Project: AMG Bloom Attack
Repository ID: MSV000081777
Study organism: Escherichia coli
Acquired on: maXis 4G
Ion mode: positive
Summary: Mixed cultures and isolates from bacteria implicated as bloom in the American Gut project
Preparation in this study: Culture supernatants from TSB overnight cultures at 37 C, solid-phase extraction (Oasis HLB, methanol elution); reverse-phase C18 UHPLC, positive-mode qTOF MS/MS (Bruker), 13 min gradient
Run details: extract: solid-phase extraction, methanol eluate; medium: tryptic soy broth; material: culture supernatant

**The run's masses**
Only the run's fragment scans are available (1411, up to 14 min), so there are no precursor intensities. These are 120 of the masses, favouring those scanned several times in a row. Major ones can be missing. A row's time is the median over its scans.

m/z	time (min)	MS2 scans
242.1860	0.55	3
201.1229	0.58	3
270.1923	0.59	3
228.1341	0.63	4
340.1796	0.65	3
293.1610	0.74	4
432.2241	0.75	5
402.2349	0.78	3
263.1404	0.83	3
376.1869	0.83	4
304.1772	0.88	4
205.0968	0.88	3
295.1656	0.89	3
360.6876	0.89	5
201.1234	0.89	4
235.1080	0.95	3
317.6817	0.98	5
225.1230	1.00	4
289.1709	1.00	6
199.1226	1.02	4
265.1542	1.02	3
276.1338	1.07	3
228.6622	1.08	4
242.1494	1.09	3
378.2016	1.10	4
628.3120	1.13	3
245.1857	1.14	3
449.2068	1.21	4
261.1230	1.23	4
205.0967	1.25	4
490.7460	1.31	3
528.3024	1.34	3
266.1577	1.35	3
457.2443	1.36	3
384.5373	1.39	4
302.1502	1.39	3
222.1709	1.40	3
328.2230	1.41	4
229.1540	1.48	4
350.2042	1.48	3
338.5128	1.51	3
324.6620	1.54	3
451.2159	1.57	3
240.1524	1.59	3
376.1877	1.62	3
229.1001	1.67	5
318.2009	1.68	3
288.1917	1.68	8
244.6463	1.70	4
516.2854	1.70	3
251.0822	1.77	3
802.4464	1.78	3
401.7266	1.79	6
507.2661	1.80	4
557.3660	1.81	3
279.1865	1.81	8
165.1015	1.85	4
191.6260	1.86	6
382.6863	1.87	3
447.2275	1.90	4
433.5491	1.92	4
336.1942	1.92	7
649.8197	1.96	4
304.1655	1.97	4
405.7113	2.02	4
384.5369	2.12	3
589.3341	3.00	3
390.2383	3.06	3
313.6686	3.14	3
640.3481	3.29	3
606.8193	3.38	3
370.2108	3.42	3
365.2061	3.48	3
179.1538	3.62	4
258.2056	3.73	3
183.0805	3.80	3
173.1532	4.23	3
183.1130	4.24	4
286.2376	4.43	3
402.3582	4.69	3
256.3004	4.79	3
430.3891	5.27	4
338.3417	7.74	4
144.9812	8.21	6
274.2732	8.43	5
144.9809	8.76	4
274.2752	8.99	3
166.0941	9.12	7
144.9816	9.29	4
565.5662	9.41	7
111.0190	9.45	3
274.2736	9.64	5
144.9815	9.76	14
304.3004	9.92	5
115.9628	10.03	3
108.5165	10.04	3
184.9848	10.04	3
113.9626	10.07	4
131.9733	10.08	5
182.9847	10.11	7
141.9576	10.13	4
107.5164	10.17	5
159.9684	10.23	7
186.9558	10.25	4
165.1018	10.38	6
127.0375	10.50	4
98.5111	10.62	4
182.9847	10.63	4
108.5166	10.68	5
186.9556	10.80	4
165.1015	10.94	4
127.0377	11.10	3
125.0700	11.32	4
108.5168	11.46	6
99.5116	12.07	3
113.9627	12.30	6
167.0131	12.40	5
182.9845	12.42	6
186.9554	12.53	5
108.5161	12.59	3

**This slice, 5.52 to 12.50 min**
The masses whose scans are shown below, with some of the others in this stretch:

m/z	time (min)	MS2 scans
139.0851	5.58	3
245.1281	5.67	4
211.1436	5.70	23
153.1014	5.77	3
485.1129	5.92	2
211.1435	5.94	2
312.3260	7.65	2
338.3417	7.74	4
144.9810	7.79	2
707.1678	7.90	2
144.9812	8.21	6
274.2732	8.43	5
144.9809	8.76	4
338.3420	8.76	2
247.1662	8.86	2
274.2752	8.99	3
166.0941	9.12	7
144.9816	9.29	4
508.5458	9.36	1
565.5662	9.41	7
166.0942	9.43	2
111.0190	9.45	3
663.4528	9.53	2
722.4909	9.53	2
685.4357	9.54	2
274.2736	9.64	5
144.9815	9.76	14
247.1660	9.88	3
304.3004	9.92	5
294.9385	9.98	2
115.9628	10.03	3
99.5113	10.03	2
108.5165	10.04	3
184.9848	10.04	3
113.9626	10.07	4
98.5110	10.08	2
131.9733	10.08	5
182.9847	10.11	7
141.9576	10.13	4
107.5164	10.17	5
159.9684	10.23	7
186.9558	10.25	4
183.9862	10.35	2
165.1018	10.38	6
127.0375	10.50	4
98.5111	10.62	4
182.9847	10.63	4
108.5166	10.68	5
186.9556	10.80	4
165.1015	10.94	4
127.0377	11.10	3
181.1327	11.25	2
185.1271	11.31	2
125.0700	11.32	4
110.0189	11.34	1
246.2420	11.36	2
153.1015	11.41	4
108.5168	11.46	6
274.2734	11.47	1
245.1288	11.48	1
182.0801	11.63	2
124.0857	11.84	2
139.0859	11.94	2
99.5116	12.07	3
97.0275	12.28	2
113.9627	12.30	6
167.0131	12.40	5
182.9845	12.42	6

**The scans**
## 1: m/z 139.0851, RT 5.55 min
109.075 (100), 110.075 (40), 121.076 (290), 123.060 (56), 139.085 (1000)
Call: C7H11N2O+; most likely C7H10N2O as [M+H]+. No structure assigned. A better scan would help confirm this. (p = 0.82).
Assigned peaks:
109.075 = C6H9N2+ (CH2O lost)
121.076 = C7H9N2+ (H2O lost)
139.085 = C7H11N2O+ (precursor)

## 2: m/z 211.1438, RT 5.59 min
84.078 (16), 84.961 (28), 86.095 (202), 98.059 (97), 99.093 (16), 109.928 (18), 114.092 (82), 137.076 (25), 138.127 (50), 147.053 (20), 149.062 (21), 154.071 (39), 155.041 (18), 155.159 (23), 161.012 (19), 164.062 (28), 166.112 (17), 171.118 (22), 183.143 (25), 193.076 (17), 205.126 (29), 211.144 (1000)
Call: C11H19N2O2+; most likely C11H18N2O2 as [M+H]+. No structure assigned. (p = 0.71). Likely class: Carboxylic acids and derivatives.
Chance of each structure for C11H18N2O2 [M+H]+:
Cyclo(proline-leucine), CC(C)CC1NC(=O)C2CCCN2C1=O: 0.34
CCCCC1NC(=O)C2CCCN2C1=O: 0.08
other: 0.58
Assigned peaks:
86.095 = C5H12N+
98.059 = C5H8NO+
114.092 = C6H12NO+ (C5H7NO lost)
138.127 = C9H16N+ (C2H3NO2 lost)
211.144 = C11H19N2O2+ (precursor)

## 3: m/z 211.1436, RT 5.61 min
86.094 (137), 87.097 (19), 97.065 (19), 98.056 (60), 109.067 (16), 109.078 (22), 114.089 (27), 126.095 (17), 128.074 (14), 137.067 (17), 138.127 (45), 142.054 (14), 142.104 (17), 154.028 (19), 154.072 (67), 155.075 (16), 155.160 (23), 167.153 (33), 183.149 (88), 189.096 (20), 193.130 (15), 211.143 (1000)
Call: Composition C11H19N2O2+; not identified further.

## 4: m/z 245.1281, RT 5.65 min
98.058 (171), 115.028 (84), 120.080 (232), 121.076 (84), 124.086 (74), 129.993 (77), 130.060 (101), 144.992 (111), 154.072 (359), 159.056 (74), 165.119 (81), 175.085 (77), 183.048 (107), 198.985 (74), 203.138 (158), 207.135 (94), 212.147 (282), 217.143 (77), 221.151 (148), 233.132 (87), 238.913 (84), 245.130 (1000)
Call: Low-mass fragments fit 120.080 C8H10N+. Possible markers: 120.080 (phenylalanine immonium). No confident formula. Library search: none.

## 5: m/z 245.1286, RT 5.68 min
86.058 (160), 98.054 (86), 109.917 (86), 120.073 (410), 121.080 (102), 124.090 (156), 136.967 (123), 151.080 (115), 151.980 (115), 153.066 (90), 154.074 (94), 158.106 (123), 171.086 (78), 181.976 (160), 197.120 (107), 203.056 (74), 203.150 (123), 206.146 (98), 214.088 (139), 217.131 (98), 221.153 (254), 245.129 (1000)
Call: Composition C14H17N2O2+; not identified further. A better scan would help confirm this.

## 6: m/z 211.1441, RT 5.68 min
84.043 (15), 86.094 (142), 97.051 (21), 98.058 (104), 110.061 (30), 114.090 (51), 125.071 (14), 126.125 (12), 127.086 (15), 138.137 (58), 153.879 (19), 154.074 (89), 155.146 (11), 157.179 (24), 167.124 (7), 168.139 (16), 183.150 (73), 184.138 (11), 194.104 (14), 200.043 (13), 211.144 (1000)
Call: Tentatively Cyclo(proline-leucine), CC(C)CC1NC(=O)C2CCCN2C1=O or a related isomer (C11H18N2O2, [M+H]+). (p = 0.65). Likely class: Carboxylic acids and derivatives.
Chance of each structure for C11H18N2O2 [M+H]+:
Cyclo(proline-leucine), CC(C)CC1NC(=O)C2CCCN2C1=O: 0.43
CCCCC1NC(=O)C2CCCN2C1=O: 0.03
other: 0.54
Assigned peaks:
84.043 = C4H6NO+
86.094 = C5H12N+
98.058 = C5H8NO+
110.061 = C6H8NO+
114.090 = C6H12NO+ (C5H7NO lost)
125.071 = C6H9N2O+ (C5H10O lost)
127.086 = C6H11N2O+ (C5H8O lost)
168.139 = C10H18NO+ (HNCO lost)
183.150 = C10H19N2O+ (CO lost)
211.144 = C11H19N2O2+ (precursor)

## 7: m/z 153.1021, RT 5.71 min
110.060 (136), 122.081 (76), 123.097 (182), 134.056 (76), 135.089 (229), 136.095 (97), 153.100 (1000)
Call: C8H13N2O+; most likely C8H12N2O as [M+H]+. No structure assigned.

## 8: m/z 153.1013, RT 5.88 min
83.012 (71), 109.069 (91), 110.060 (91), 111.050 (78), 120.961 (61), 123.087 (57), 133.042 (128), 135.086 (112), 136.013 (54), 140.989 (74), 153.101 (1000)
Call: Composition C8H13N2O+; not identified further. A better scan would help confirm this.

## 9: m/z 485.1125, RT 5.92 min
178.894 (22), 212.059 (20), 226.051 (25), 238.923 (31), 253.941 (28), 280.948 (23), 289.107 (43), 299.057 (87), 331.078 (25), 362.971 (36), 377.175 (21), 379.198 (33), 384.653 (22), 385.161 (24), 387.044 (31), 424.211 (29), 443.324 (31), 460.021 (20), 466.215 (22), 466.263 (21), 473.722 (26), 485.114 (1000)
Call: Composition C23H21F3N2NaO3S+; not identified further. This ion alone may not settle the call.

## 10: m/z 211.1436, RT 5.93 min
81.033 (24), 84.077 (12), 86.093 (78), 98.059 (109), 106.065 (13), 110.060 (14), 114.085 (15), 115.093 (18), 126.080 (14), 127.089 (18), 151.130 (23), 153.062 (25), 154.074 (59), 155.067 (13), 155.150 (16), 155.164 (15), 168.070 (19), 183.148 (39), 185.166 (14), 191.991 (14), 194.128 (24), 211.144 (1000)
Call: Tentatively Cyclo(proline-leucine), CC(C)CC1NC(=O)C2CCCN2C1=O or a related isomer (C11H18N2O2, [M+H]+).

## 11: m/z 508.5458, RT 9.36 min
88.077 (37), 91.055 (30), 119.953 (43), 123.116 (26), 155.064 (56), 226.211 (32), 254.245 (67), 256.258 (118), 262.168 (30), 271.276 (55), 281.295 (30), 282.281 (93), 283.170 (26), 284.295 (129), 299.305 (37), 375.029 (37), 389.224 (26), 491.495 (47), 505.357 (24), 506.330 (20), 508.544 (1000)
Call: Best ion formula, uncertain: C34H70NO+. A better scan would help confirm this.

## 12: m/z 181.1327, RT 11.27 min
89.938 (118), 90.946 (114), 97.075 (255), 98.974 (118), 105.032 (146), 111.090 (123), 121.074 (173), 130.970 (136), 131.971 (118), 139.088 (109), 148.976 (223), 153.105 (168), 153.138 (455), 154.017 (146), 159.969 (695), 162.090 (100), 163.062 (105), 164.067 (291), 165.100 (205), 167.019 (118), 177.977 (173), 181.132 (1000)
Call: Best ion formula, uncertain: C10H17N2O+. A better scan would help confirm this. Some main peaks are unassigned, so the spectrum may be mixed.

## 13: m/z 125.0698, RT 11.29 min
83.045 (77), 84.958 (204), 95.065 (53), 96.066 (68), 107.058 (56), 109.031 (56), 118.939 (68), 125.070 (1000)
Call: Best ion formula, uncertain: C6H9N2O+. A better scan would help confirm this.

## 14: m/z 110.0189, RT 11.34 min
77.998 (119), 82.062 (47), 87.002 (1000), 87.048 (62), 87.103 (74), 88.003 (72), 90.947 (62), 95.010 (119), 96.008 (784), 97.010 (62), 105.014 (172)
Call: Likely inorganic or metal-containing ion. (p = 0.81)

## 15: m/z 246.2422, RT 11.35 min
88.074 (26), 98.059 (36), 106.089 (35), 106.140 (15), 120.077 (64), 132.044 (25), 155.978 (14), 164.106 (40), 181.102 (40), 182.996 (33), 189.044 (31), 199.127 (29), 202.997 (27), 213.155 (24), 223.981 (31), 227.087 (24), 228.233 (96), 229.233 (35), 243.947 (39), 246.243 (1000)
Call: Best ion formula, uncertain: C14H32NO2+.

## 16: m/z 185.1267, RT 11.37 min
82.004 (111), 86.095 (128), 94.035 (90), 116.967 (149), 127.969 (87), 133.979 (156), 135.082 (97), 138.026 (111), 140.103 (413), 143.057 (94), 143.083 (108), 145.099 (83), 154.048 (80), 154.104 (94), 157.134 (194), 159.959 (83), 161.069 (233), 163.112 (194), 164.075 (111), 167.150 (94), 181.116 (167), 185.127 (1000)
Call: Best ion formula, uncertain: C9H17N2O2+. A better scan would help confirm this.

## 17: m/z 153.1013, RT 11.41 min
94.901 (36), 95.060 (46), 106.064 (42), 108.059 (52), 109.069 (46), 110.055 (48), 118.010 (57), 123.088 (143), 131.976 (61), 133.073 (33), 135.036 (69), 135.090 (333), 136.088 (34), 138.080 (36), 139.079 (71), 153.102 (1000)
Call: Best ion formula, uncertain: C8H13N2O+.

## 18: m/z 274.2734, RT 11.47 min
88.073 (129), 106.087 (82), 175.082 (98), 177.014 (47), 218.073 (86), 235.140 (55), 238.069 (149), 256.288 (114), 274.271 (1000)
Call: Best ion formula, uncertain: C16H36NO2+.

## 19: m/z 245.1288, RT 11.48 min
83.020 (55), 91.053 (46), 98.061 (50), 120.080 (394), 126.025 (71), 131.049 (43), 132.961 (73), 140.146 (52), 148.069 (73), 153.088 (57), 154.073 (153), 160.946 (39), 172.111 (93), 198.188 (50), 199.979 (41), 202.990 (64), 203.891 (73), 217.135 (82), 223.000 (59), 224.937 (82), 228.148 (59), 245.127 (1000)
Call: C14H17N2O2+; most likely C14H16N2O2 as [M+H]+. No structure assigned. (p = 0.89).
Chance of each structure for C14H16N2O2 [M+H]+:
cyclo(L-Phe-D-Pro), O=C1NC(Cc2ccccc2)C(=O)N2CCCC12: 0.34
other: 0.66
Assigned peaks:
91.053 = C7H7+
98.061 = C5H8NO+
120.080 = C8H10N+
131.049 = C9H7O+
153.088 = C9H13O2+ (C5H4N2 lost)
172.111 = C12H14N+ (C2H3NO2 lost)
245.127 = C14H17N2O2+ (precursor)

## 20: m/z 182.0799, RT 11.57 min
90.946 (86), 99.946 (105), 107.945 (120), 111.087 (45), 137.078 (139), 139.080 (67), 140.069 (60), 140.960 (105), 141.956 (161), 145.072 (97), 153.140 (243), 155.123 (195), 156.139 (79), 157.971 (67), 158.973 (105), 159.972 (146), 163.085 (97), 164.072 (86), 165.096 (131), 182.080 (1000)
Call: Best ion formula, uncertain: C9H12NO3+. A better scan would help confirm this.

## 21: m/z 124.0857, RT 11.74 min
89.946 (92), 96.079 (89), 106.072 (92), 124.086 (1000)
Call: Composition C6H10N3+; not identified further. A better scan would help confirm this.

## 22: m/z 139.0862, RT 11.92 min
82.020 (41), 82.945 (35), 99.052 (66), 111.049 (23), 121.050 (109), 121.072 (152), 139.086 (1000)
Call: Composition C7H11N2O+; not identified further. A better scan would help confirm this.

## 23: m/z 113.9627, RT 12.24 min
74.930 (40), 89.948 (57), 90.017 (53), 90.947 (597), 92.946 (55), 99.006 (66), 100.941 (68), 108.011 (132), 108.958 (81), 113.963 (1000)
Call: Likely inorganic or metal-containing ion. (p = 0.80)

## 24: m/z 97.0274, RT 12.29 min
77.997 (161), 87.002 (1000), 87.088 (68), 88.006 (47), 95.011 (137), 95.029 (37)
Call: Best ion formula, uncertain: C5H5O2+. Some main peaks are unassigned, so the spectrum may be mixed.

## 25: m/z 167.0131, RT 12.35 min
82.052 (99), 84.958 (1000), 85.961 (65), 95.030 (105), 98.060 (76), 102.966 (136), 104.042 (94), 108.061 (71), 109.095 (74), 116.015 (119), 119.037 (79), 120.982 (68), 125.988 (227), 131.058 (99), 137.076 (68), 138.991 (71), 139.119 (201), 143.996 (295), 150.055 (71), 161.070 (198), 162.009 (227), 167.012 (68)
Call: Likely inorganic or metal-containing ion. A better scan would help confirm this. (p = 0.78)

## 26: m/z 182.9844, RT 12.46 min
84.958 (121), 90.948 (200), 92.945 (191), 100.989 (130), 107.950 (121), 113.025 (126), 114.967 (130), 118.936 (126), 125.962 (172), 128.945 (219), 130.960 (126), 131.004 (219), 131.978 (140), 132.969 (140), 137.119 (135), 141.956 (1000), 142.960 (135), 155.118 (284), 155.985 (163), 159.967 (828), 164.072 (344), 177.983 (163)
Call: Likely inorganic or metal-containing ion. A better scan would help confirm this. (p = 0.78)

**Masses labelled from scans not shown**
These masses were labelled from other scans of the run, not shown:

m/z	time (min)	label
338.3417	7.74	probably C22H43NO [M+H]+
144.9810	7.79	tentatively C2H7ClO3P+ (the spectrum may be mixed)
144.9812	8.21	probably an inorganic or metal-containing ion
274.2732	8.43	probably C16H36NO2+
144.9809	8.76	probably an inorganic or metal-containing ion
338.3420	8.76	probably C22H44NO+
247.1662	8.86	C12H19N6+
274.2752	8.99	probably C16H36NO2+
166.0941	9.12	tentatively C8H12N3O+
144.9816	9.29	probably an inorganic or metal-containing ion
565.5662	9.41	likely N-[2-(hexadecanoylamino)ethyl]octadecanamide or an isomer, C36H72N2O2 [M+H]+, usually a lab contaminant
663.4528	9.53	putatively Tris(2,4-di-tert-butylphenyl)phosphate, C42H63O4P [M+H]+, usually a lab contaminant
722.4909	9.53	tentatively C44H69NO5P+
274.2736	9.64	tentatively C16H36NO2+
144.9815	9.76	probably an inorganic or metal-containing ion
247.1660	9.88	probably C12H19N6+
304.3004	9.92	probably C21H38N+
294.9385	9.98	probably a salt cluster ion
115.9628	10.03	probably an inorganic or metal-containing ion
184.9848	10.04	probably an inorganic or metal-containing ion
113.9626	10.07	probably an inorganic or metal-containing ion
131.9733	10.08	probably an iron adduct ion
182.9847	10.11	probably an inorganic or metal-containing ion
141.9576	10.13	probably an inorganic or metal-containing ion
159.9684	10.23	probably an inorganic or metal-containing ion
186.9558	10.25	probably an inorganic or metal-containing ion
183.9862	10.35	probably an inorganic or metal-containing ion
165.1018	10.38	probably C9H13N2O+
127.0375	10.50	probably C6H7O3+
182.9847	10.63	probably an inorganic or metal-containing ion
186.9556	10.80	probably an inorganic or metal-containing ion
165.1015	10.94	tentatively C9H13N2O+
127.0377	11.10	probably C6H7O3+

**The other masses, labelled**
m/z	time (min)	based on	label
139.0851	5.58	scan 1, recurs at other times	probably C7H10N2O [M+H]+ (perhaps background, or a peak's tail)
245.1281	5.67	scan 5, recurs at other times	probably C14H17N2O2+ (perhaps background, or a peak's tail)
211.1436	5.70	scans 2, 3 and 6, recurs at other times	tentatively Cyclo(proline-leucine) or an isomer, C11H18N2O2 [M+H]+ (perhaps background, or a peak's tail)
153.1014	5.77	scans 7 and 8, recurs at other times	probably C8H12N2O [M+H]+ (perhaps background, or a peak's tail)
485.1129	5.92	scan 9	probably C23H21F3N2NaO3S+
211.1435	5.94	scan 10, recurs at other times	tentatively Cyclo(proline-leucine) or an isomer, C11H18N2O2 [M+H]+ (perhaps background, or a peak's tail)
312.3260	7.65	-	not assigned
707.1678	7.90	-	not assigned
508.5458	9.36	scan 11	tentatively C34H70NO+
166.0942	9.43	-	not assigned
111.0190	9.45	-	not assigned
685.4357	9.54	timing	probably [M+Na]+ of the molecule that gives 663.4528 (putatively Tris(2,4-di-tert-butylphenyl)phosphate), usually a lab contaminant
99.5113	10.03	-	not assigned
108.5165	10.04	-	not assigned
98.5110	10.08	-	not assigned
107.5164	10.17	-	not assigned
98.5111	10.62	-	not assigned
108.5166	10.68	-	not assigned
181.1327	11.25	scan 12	tentatively C10H17N2O+ (the spectrum may be mixed)
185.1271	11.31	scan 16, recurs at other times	tentatively C9H17N2O2+ (perhaps background, or a peak's tail)
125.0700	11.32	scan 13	tentatively C6H9N2O+
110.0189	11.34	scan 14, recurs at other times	probably an inorganic or metal-containing ion (perhaps background, or a peak's tail)
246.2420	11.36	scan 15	tentatively C14H32NO2+
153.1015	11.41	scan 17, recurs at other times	tentatively C8H13N2O+ (perhaps background, or a peak's tail)
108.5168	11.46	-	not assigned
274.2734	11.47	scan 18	tentatively C16H36NO2+
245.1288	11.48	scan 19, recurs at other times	probably C14H16N2O2 [M+H]+ (perhaps background, or a peak's tail)
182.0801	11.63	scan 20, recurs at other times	tentatively C9H12NO3+ (perhaps background, or a peak's tail)
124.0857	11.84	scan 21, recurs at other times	probably C6H10N3+ (perhaps background, or a peak's tail)
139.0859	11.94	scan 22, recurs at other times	probably C7H11N2O+ (perhaps background, or a peak's tail)
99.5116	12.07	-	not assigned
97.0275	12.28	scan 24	tentatively C5H5O2+ (the spectrum may be mixed)
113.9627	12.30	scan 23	probably an inorganic or metal-containing ion
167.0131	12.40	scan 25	probably an inorganic or metal-containing ion
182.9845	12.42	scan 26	probably an inorganic or metal-containing ion

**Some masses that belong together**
- At 9.53 min, 2 masses probably come from one molecule, putatively Tris(2,4-di-tert-butylphenyl)phosphate (C42H63O4P), usually a lab contaminant: 663.4528 [M+H]+ and 685.4357 [M+Na]+.